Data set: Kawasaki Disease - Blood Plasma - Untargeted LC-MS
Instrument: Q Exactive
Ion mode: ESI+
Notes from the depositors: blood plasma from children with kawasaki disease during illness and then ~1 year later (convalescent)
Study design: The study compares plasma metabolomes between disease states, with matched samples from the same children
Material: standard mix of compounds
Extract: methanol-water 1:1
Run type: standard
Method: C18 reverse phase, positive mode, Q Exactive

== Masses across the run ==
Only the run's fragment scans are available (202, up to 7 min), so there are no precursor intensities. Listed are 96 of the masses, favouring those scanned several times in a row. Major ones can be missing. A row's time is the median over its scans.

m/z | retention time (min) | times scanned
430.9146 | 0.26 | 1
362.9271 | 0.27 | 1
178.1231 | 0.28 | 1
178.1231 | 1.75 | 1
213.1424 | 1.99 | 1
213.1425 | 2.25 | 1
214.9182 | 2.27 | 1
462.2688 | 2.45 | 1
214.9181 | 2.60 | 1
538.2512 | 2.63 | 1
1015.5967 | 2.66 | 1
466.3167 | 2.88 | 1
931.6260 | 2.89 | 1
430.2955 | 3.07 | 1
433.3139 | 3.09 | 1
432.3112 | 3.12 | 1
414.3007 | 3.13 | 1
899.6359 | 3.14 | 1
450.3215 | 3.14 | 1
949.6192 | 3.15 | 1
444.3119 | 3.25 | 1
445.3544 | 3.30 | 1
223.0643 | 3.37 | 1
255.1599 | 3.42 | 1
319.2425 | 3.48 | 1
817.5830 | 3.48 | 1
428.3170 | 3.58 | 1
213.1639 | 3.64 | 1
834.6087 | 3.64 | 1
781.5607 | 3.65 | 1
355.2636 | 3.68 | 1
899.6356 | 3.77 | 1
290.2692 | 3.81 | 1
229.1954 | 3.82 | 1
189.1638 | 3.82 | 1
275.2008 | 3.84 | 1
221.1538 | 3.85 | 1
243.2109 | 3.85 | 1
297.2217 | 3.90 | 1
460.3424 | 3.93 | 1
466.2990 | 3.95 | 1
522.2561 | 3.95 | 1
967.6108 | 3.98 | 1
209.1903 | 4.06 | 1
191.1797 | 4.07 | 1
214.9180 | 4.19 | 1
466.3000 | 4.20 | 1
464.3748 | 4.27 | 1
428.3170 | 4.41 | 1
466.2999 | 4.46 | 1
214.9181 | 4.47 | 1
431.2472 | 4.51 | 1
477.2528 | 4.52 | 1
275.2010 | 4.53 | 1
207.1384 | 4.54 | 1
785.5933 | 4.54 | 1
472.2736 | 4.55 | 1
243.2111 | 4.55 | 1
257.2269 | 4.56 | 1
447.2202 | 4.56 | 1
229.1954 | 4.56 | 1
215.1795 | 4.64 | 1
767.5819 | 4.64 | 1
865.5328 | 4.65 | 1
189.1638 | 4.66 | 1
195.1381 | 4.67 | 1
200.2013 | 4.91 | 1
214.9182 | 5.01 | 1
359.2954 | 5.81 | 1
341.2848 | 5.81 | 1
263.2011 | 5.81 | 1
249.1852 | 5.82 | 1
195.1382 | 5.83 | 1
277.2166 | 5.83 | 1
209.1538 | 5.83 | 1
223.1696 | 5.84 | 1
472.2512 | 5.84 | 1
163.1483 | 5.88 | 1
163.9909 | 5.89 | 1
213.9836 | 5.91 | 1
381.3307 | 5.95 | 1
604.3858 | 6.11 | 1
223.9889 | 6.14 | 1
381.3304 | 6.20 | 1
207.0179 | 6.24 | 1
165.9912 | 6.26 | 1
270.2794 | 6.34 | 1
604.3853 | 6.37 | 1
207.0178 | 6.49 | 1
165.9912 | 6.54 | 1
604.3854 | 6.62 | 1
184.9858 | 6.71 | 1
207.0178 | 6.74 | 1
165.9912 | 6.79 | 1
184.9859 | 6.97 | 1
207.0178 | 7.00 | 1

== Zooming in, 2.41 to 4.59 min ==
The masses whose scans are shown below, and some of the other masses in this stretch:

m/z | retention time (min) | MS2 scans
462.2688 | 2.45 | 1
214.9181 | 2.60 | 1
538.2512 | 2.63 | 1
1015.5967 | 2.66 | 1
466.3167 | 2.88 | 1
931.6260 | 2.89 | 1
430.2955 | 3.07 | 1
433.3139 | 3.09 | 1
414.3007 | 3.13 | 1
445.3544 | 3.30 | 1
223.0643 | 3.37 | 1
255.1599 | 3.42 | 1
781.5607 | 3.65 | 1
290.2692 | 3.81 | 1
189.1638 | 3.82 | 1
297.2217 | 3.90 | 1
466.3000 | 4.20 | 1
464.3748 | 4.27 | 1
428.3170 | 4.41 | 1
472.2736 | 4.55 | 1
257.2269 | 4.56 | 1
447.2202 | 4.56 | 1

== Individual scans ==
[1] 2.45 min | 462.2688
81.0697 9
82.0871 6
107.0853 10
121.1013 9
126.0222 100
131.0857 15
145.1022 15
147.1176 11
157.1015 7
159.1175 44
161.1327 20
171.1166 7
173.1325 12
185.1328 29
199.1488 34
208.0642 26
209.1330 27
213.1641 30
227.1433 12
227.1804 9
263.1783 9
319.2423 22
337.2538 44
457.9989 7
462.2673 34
Level 3: related to the [M+H-2H2O]+ ion of taurohyocholic acid, CC(CCC(=O)NCCS(=O)(=O)O)C1CCC2C3C(O)C(O)C4CC(O)CCC4(C)C3CCC12C, with -H2O (-18.0106 Da). 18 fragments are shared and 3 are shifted. That gives C26H40NO4S+. The link is tentative.
Assigned peaks:
  462.2673 = C26H40NO4S+ (precursor)
  337.2538 = C24H33O+ (loss of C2H7NO3S)
  319.2423 = C24H31+
  227.1804 = C17H23+
  227.1433 = C16H19O+
  213.1641 = C16H21+
  209.1330 = C16H17+
  208.0642 = C7H14NO4S+
  199.1488 = C15H19+
  185.1328 = C14H17+
  173.1325 = C13H17+
  171.1166 = C13H15+
  161.1327 = C12H17+
  159.1175 = C12H15+
  157.1015 = C12H13+
  145.1022 = C11H13+
  126.0222 = C2H8NO3S+
  107.0853 = C8H11+
  81.0697 = C6H9+

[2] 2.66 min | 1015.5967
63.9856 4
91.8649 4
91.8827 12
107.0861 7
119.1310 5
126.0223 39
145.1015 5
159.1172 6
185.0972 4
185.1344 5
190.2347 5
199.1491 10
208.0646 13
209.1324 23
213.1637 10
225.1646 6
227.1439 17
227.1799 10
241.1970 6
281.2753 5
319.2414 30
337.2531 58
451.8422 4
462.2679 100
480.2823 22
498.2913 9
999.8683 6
Small ions: 159.1172 C12H15+, 145.1015 C11H13+, 107.0861 C8H11+. No formula scored well. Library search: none.

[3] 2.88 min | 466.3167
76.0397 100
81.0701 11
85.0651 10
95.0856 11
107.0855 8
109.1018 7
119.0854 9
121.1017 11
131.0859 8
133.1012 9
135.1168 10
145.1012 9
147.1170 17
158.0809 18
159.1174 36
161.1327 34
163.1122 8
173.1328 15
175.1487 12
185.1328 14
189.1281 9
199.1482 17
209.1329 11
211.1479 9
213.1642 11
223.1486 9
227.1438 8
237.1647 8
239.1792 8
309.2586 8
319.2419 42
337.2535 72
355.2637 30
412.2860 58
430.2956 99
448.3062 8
Tentatively glycohyocholic acid, CC(CCC(=O)NCC(=O)O)C1CCC2C3C(O)C(O)C4CC(O)CCC4(C)C3CCC12C (C26H43NO6, [M+H]+). (p = 0.69).
Ranked candidates for C26H43NO6 [M+H]+:
  glycohyocholic acid, CC(CCC(=O)NCC(=O)O)C1CCC2C3C(O)C(O)C4CC(O)CCC4(C)C3CCC12C, p=69%
  not listed, p=31%
Assigned peaks:
  448.3062 = C26H42NO5+ (loss of H2O)
  430.2956 = C26H40NO4+ (loss of 2 H2O)
  412.2860 = C26H38NO3+ (loss of 3 H2O)
  355.2637 = C24H35O2+
  337.2535 = C24H33O+
  319.2419 = C24H31+
  309.2586 = C23H33+
  239.1792 = C18H23+
  237.1647 = C18H21+
  227.1438 = C16H19O+
  223.1486 = C17H19+
  213.1642 = C16H21+
  211.1479 = C16H19+
  209.1329 = C16H17+
  199.1482 = C15H19+
  189.1281 = C13H17O+
  185.1328 = C14H17+
  175.1487 = C13H19+
  173.1328 = C13H17+
  163.1122 = C11H15O+
  161.1327 = C12H17+
  159.1174 = C12H15+
  158.0809 = C7H12NO3+
  145.1012 = C11H13+
  135.1168 = C10H15+
  133.1012 = C10H13+
  131.0859 = C10H11+
  119.0854 = C9H11+
  109.1018 = C8H13+
  107.0855 = C8H11+
  95.0856 = C7H11+
  85.0651 = C5H9O+
  81.0701 = C6H9+
  76.0397 = C2H6NO2+

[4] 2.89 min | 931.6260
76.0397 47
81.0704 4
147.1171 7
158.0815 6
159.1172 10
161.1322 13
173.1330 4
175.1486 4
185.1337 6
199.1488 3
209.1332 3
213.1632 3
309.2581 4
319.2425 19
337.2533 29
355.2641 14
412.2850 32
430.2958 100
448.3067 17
Comes out with scan 3, and the two masses fit one molecule, C26H43NO6, as [M+H]+ there and [2M+H]+ here. The ion is then C52H87N2O12+.
Assigned peaks:
  448.3067 = C26H42NO5+
  430.2958 = C26H40NO4+
  412.2850 = C26H38NO3+
  355.2641 = C24H35O2+
  337.2533 = C24H33O+
  319.2425 = C24H31+
  185.1337 = C14H17+
  175.1486 = C13H19+
  173.1330 = C13H17+
  161.1322 = C12H17+
  159.1172 = C12H15+
  158.0815 = C7H12NO3+
  76.0397 = C2H6NO2+

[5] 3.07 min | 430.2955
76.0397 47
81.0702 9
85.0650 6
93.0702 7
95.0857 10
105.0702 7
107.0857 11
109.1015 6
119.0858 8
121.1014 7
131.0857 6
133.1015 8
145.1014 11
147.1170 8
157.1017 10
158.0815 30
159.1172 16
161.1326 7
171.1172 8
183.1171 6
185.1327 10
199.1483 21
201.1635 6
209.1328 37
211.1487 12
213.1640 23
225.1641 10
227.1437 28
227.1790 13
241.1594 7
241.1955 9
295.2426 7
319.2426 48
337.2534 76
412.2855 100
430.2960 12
C26H43NO6, seen as [M+H-2H2O]+. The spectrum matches glycocholic acid, CC(CCC(=O)NCC(=O)O)C1CCC2C3C(O)CC4CC(O)CCC4(C)C3CC(O)C12C (MSI level 2).
Assigned peaks:
  430.2960 = C26H40NO4+ (precursor)
  412.2855 = C26H38NO3+ (loss of H2O)
  337.2534 = C24H33O+ (loss of C2H7NO3)
  319.2426 = C24H31+
  295.2426 = C22H31+ (loss of C4H9NO4)
  241.1955 = C18H25+ (loss of C8H15NO4)
  241.1594 = C17H21O+ (loss of C9H19NO3)
  227.1790 = C17H23+
  227.1437 = C16H19O+
  225.1641 = C17H21+
  213.1640 = C16H21+
  211.1487 = C16H19+
  209.1328 = C16H17+
  201.1635 = C15H21+
  199.1483 = C15H19+
  185.1327 = C14H17+
  183.1171 = C14H15+
  171.1172 = C13H15+
  161.1326 = C12H17+
  159.1172 = C12H15+
  158.0815 = C7H12NO3+
  157.1017 = C12H13+
  145.1014 = C11H13+
  133.1015 = C10H13+
  131.0857 = C10H11+
  119.0858 = C9H11+
  109.1015 = C8H13+
  107.0857 = C8H11+
  105.0702 = C8H9+
  95.0857 = C7H11+
  93.0702 = C7H9+
  85.0650 = C5H9O+
  81.0702 = C6H9+
  76.0397 = C2H6NO2+

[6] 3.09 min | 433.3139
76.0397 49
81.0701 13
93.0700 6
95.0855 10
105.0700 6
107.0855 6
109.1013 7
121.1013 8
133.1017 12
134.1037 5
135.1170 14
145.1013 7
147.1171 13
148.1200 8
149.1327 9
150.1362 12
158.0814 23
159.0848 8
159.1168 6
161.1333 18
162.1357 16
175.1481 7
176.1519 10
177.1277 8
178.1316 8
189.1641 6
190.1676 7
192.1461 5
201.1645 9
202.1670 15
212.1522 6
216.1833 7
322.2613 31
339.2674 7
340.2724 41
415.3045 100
Precursor loses H2O to 415.3045. Small ions: 161.1333 C12H17+, 159.1168 C12H15+, 158.0814 C7H12NO3+, 149.1327 C11H17+, 145.1013 C11H13+, 135.1170 C10H15+, 133.1017 C10H13+, 109.1013 C8H13+, 107.0855 C8H11+, 105.0700 C8H9+, 95.0855 C7H11+, 93.0700 C7H9+, 81.0701 C6H9+, 76.0397 C2H6NO2+. No formula scored well. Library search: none.

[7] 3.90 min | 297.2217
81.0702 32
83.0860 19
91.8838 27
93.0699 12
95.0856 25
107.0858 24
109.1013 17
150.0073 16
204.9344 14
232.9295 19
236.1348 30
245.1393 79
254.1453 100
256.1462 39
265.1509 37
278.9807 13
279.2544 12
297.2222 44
Small ions: 109.1013 C8H13+, 107.0858 C8H11+, 95.0856 C7H11+, 93.0699 C7H9+, 83.0860 C6H11+, 81.0702 C6H9+. No formula scored well. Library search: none.

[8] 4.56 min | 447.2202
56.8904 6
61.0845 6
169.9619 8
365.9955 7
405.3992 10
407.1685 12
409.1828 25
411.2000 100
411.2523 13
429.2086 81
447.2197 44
Precursor loses 2 H2O to 411.2000. Formula candidates: C25H35O5S+, score 0.43; C19H36NaO10+, score 0.40. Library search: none.

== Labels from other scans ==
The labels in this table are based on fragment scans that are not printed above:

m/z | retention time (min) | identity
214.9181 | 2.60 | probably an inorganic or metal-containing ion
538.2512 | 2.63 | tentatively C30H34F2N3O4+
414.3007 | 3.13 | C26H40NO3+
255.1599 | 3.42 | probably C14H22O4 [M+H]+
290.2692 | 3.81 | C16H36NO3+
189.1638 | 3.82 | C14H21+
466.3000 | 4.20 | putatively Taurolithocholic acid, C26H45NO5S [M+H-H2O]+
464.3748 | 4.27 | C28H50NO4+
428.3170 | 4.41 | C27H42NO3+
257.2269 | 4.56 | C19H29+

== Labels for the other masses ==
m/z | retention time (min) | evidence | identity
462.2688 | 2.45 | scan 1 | C26H40NO4S+
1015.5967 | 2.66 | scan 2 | no label
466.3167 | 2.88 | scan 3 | tentatively glycohyocholic acid, C26H43NO6 [M+H]+
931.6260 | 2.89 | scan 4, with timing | probably [2M+H]+ of the molecule that gives 466.3167 (tentatively glycohyocholic acid)
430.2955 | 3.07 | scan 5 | putatively glycocholic acid, C26H43NO6 [M+H-2H2O]+
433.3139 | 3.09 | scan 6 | no label
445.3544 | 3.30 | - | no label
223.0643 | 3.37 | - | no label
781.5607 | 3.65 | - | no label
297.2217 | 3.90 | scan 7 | no label
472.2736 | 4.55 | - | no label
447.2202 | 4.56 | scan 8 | no label

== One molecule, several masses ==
- At 2.88 min, 2 masses probably come from one molecule, tentatively glycohyocholic acid (C26H43NO6): 466.3167 [M+H]+ and 931.6260 [2M+H]+.